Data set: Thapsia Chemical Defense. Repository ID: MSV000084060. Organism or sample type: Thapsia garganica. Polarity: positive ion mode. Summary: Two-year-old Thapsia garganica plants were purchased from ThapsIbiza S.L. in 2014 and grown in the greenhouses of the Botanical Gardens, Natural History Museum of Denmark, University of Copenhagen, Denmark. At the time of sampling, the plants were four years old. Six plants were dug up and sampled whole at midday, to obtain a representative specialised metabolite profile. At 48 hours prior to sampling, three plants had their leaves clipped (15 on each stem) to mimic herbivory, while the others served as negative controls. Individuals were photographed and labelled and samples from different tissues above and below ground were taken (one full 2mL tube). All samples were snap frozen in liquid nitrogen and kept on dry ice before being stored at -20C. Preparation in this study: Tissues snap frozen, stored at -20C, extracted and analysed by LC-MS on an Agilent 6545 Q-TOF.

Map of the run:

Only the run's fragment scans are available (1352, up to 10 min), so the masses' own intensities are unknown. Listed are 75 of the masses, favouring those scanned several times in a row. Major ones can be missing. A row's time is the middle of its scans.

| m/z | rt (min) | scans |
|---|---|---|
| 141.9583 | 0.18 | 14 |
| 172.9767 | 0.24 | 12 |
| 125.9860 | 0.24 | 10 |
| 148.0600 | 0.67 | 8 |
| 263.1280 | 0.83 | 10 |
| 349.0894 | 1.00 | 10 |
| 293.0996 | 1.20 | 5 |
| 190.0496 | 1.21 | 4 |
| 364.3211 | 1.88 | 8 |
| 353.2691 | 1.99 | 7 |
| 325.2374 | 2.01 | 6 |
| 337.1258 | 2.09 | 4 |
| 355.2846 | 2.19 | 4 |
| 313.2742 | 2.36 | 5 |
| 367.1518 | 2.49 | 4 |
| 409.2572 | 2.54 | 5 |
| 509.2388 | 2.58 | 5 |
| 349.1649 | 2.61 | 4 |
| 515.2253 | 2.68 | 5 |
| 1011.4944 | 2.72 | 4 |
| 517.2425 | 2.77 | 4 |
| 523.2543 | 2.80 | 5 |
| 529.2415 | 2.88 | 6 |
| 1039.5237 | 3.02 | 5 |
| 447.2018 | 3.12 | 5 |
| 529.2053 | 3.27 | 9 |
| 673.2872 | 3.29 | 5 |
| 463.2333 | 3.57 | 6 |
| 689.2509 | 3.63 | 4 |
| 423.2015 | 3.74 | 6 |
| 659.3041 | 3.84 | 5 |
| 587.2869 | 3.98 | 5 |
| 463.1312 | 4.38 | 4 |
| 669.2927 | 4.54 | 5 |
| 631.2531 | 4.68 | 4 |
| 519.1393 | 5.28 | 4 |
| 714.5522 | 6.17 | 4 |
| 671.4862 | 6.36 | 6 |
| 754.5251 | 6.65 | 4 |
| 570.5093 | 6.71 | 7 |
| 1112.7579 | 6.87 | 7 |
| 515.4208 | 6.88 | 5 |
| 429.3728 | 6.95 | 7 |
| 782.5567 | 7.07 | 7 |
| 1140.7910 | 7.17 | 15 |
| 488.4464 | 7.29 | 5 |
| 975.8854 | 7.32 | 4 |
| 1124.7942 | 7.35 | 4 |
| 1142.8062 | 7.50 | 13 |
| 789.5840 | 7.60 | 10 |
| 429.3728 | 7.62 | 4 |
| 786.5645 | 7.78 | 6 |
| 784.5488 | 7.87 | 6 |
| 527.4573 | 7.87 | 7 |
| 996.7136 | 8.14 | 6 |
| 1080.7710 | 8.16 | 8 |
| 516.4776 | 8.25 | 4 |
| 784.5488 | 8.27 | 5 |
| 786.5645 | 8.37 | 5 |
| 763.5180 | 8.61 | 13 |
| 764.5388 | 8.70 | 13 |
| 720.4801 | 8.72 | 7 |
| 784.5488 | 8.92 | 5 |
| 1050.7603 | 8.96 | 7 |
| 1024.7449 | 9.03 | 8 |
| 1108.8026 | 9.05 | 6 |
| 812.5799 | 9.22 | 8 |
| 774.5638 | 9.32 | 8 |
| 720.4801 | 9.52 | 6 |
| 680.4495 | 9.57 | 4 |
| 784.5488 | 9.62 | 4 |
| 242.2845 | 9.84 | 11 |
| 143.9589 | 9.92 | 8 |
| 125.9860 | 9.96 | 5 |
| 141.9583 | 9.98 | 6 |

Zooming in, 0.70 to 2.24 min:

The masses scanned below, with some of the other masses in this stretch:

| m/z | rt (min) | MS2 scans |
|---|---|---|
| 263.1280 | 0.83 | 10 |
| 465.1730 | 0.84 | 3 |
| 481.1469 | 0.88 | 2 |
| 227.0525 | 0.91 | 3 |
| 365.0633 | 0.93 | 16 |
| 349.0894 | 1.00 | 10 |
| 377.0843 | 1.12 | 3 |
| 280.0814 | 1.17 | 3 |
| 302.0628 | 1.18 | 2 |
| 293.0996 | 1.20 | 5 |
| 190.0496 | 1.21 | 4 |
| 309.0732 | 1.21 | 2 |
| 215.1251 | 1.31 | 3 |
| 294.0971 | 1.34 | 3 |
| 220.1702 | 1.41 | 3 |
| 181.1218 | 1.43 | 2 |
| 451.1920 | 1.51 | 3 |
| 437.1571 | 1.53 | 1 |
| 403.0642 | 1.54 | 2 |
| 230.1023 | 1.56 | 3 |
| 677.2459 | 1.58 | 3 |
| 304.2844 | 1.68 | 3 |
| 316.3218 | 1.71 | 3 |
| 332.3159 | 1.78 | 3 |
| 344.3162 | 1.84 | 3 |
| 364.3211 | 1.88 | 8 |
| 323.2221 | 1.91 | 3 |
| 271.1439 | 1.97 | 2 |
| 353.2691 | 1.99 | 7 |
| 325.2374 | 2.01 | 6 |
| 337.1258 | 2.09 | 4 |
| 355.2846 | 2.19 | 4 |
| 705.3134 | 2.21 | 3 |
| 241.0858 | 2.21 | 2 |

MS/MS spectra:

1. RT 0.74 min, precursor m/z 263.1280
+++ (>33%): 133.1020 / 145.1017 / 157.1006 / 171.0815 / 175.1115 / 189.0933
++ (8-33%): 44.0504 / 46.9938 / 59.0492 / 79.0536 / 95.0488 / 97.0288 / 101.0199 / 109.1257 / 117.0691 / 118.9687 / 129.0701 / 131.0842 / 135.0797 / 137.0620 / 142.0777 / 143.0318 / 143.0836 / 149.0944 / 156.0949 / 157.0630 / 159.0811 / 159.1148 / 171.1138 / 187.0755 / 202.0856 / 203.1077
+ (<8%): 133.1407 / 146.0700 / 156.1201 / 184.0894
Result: C15H19O4+; most likely C15H18O4 as [M+H]+. No structure assigned.

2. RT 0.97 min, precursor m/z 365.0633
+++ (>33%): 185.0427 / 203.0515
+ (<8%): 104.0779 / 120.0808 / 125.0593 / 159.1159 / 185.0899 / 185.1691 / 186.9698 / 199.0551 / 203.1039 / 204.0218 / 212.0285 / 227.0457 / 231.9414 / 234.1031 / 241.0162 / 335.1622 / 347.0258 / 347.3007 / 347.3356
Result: The ion is C15H18KO8+. This ion alone may not settle the call.

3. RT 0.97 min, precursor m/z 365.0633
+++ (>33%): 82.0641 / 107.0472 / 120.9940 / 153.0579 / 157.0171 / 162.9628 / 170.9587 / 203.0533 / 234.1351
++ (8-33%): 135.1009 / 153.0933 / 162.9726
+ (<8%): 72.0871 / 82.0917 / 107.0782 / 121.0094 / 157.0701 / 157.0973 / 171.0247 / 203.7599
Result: The ion is C15H18KO8+. This ion alone may not settle the call. Much of the strong signal is not assigned to this ion.

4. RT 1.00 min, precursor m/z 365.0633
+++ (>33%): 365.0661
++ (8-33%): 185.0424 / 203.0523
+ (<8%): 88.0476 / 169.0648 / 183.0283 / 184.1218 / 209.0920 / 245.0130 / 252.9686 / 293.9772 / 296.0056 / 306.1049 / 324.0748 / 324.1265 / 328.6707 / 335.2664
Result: The ion is C15H18KO8+. This ion alone may not settle the call.

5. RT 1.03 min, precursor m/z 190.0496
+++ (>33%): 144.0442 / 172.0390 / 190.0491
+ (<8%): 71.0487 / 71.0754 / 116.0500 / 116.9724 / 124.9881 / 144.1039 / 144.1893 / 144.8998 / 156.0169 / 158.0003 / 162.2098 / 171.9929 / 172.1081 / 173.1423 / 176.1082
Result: [M+H]+ of C10H7NO3, probably Kynurenic acid, O=C(O)c1cc(=O)c2ccccc2[nH]1. (p = 0.77).
Annotated peaks: 116.0500 C8H6N+ loss of C2H2O3; 144.0442 C9H6NO+ loss of CH2O2; 172.0390 C10H6NO2+ loss of H2O; 190.0491 C10H8NO3+ precursor
Chance of each structure for C10H7NO3 [M+H]+: Kynurenic acid, O=C(O)c1cc(=O)c2ccccc2[nH]1: 77%; 8-hydroxy-2-quinolinecarboxylic acid, O=C(O)c1ccc2cccc(O)c2n1: 4%; none of these: 19%

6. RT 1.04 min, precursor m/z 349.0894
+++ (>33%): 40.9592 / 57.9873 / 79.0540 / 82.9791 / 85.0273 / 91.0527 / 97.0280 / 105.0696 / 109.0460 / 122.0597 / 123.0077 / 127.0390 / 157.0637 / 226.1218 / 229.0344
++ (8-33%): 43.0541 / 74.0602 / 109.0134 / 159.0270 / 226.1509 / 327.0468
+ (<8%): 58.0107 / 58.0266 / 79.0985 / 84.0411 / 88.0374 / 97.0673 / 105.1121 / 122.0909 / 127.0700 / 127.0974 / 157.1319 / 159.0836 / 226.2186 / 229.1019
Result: C15H18NaO8+; most likely C15H18O8 as [M+Na]+. No structure assigned. A better scan would help confirm this. (p = 0.79).
Annotated peaks: 43.0541 C3H7+; 79.0540 C6H7+; 85.0273 C4H5O2+; 97.0280 C5H5O2+; 105.0696 C8H9+; 109.0134 C2H5O5+; 127.0390 C6H7O3+; 157.0637 C11H9O+ loss of C4H9NaO7; 229.0344 C9H9O7+ loss of C6H9NaO
Chance of each structure for C15H18O8 [M+Na]+: O=C(O)C=Cc1ccc(OC2OC(CO)C(O)C(O)C2O)cc1: 21%; O=CC=Cc1ccc(O)c(OC2OC(CO)C(O)C(O)C2O)c1: 3%; none of these: 76%

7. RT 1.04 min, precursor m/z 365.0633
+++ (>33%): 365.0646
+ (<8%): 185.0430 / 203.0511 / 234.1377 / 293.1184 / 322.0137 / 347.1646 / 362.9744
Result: Elutes with scan 6, and the two masses fit one molecule, C15H18O8, as [M+Na]+ there and [M+K]+ here. The ion is then C15H18KO8+.

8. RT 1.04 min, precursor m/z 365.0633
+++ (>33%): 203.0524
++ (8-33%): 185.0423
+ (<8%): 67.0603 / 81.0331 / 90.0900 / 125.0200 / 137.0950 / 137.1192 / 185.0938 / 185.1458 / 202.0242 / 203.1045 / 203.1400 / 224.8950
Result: Elutes with scan 6, and together they fit one molecule, C15H18O8, as [M+Na]+ there and [M+K]+ here. The ion is then C15H18KO8+.

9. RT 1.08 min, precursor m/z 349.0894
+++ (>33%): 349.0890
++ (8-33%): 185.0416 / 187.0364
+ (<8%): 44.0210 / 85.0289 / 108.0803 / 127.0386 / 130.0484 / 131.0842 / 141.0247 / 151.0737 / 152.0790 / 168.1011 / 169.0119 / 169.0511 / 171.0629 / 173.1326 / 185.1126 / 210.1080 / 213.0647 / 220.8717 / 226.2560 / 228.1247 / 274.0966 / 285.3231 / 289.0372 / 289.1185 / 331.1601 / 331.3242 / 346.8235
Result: C15H18NaO8+; most likely C15H18O8 as [M+Na]+. No structure assigned. (p = 0.85).
Annotated peaks: 85.0289 C4H5O2+; 127.0386 C6H7O3+; 131.0842 C10H11+; 151.0737 C9H11O2+ loss of C6H7NaO6; 171.0629 C6H12NaO4+ loss of C9H6O4; 185.0416 C6H10NaO5+ loss of C9H8O3; 187.0364 C9H8NaO3+ loss of C6H10O5; 349.0890 C15H18NaO8+ precursor
Chance of each structure for C15H18O8 [M+Na]+: O=C(O)C=Cc1ccccc1OC1OC(CO)C(O)C(O)C1O: 14%; O=C(C=C(O)c1ccccc1)OC1OC(CO)C(O)C(O)C1O: 4%; O=CC=Cc1ccc(O)c(OC2OC(CO)C(O)C(O)C2O)c1: 3%; none of these: 79%

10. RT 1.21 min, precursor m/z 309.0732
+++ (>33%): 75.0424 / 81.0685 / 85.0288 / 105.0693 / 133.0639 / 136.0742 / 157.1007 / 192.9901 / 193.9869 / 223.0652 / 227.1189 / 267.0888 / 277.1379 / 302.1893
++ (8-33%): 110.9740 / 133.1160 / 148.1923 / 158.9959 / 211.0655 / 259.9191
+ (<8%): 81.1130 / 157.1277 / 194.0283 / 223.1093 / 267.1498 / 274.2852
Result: Low-mass fragments fit 157.1007 C12H13+, 105.0693 C8H9+, 85.0288 C4H5O2+. No formula scored well. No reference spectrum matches.

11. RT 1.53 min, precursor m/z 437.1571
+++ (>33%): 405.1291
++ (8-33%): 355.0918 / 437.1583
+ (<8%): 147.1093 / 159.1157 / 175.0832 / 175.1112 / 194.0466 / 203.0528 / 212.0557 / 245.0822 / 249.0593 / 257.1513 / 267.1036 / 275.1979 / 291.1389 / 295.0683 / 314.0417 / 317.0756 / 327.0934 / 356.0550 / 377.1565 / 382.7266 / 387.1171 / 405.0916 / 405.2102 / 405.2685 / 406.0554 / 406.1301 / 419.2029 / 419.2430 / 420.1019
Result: Ion formula probably C23H26NaO7+. (p = 0.57).
Annotated peaks: 405.1291 C22H22NaO6+ loss of CH4O; 437.1583 C23H26NaO7+ precursor

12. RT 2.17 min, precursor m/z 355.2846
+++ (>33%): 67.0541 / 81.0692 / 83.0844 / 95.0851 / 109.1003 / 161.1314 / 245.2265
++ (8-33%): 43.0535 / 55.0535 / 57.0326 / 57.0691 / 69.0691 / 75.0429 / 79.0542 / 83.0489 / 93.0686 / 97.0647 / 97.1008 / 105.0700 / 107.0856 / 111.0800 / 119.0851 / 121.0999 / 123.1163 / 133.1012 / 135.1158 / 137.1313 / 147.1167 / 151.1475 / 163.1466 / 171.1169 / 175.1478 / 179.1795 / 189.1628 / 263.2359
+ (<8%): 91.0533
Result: The ion is C21H39O4+. (p = 1.00).
Annotated peaks: 43.0535 C3H7+; 55.0535 C4H7+; 57.0326 C3H5O+; 57.0691 C4H9+; 67.0541 C5H7+; 69.0691 C5H9+; 75.0429 C3H7O2+; 79.0542 C6H7+; 81.0692 C6H9+; 83.0489 C5H7O+; 83.0844 C6H11+; 91.0533 C7H7+; 93.0686 C7H9+; 95.0851 C7H11+; 97.0647 C6H9O+; 97.1008 C7H13+; 105.0700 C8H9+; 107.0856 C8H11+; 109.1003 C8H13+; 111.0800 C7H11O+; 119.0851 C9H11+; 121.0999 C9H13+; 123.1163 C9H15+; 133.1012 C10H13+; 135.1158 C10H15+; 137.1313 C10H17+; 147.1167 C11H15+; 151.1475 C11H19+; 161.1314 C12H17+; 163.1466 C12H19+ loss of C9H20O4; 171.1169 C13H15+; 175.1478 C13H19+; 179.1795 C13H23+ loss of C8H16O4; 189.1628 C14H21+; 245.2265 C18H29+; 263.2359 C18H31O+ loss of C3H8O3

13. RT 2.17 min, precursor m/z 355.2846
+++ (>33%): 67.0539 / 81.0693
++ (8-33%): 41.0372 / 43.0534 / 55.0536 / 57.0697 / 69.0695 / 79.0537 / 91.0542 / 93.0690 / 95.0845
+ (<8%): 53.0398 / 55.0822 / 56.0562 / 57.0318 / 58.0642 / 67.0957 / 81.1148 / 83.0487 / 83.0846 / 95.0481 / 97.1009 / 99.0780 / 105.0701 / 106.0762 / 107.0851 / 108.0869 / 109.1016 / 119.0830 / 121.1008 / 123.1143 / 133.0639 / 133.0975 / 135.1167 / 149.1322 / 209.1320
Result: [M+H]+ of C21H38O4. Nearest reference: MG 18:2; the fit is partial. Belongs to monoacylglycerol.
Annotated peaks: 55.0536 C4H7+; 57.0697 C4H9+; 67.0539 C5H7+; 69.0695 C5H9+; 79.0537 C6H7+; 81.0693 C6H9+; 83.0487 C5H7O+; 83.0846 C6H11+; 91.0542 C7H7+; 93.0690 C7H9+; 95.0481 C6H7O+; 95.0845 C7H11+; 97.1009 C7H13+; 105.0701 C8H9+; 107.0851 C8H11+; 109.1016 C8H13+; 121.1008 C9H13+

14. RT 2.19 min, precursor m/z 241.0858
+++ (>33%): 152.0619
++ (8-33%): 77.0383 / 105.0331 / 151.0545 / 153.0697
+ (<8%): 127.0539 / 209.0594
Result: Putatively Methyl 2-benzoylbenzoate (C15H12O3, [M+H]+): c1cccc(C(=O)c2ccccc2)c1C(=O)OC.
Annotated peaks: 77.0383 C6H5+ phenyl; 105.0331 C7H5O+ benzoyl; 127.0539 C10H7+ loss of C5H6O3; 151.0545 C12H7+ loss of C3H6O3; 152.0619 C12H8+•; 153.0697 C12H9+ loss of C3H4O3; 209.0594 C14H9O2+ loss of CH4O

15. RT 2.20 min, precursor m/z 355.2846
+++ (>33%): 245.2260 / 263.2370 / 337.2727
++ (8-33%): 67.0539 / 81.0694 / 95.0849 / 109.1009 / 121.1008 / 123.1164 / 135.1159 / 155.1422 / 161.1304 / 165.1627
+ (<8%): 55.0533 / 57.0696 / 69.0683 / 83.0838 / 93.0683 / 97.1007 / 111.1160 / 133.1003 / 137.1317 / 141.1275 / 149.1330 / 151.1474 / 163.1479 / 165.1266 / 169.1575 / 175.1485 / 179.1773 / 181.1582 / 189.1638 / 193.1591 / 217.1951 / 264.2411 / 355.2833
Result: [M+H]+ of MG 18:2, C21H38O4; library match, given at the level the spectrum supports. The chain is known only by its carbons and double bonds. (monoacylglycerol).
Annotated peaks: 81.0694 C6H9+; 95.0849 C7H11+; 97.1007 C7H13+; 109.1009 C8H13+; 111.1160 C8H15+; 121.1008 C9H13+; 123.1164 C9H15+; 133.1003 C10H13+; 135.1159 C10H15+; 137.1317 C10H17+; 141.1275 C9H17O+; 149.1330 C11H17+; 151.1474 C11H19+; 155.1422 C10H19O+; 163.1479 C12H19+ loss of C9H20O4; 165.1627 C12H21+ loss of C9H18O4; 175.1485 C13H19+; 181.1582 C12H21O+ loss of C9H18O3; 189.1638 C14H21+; 245.2260 C18H29+; 263.2370 C18H31O+ loss of C3H8O3; 337.2727 C21H37O3+ loss of H2O; 355.2833 C21H39O4+ precursor

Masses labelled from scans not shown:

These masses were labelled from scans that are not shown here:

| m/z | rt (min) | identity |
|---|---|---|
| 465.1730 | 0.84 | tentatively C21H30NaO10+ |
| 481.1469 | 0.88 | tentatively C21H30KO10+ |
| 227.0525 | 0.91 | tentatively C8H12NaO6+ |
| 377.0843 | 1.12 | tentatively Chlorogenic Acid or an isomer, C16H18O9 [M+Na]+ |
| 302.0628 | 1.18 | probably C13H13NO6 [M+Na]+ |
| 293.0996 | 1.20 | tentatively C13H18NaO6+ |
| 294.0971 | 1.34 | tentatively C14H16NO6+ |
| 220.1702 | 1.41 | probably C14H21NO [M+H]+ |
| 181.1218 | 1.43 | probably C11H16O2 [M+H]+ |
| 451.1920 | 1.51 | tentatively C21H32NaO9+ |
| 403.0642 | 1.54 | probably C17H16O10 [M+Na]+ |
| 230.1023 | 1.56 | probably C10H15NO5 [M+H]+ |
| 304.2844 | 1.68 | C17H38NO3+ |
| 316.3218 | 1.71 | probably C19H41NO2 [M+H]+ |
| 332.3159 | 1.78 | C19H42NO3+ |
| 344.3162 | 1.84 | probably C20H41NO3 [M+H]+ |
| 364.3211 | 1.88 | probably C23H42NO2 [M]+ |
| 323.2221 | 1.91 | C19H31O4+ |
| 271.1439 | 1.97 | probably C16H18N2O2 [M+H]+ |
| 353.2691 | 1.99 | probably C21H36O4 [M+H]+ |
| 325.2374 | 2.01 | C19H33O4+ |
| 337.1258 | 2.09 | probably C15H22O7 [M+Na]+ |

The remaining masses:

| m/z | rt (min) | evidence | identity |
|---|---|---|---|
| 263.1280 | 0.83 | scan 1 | probably C15H18O4 [M+H]+ |
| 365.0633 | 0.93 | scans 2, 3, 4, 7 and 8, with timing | probably [M+K]+ of the molecule that gives 349.0894 (C15H18O8) |
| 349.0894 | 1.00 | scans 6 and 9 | probably C15H18O8 [M+Na]+ |
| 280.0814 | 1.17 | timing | probably [M+H]+ of the molecule that gives 302.0628 (C13H13NO6) |
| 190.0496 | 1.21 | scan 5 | likely Kynurenic acid, C10H7NO3 [M+H]+ |
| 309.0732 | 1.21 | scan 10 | unassigned |
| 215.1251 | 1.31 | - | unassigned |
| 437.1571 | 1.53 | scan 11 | tentatively C23H26NaO7+ |
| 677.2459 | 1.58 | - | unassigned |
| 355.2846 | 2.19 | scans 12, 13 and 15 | putatively MG 18:2, C21H38O4 [M+H]+ |
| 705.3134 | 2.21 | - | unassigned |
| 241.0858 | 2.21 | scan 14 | putatively Methyl 2-benzoylbenzoate, C15H12O3 [M+H]+, usually a lab contaminant |

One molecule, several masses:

- At 1.00 min, 2 masses probably come from one molecule, C15H18O8: 349.0894 [M+Na]+ and 365.0633 [M+K]+.
- At 1.18 min, 2 masses probably come from one molecule, C13H13NO6: 302.0628 [M+Na]+ and 280.0814 [M+H]+.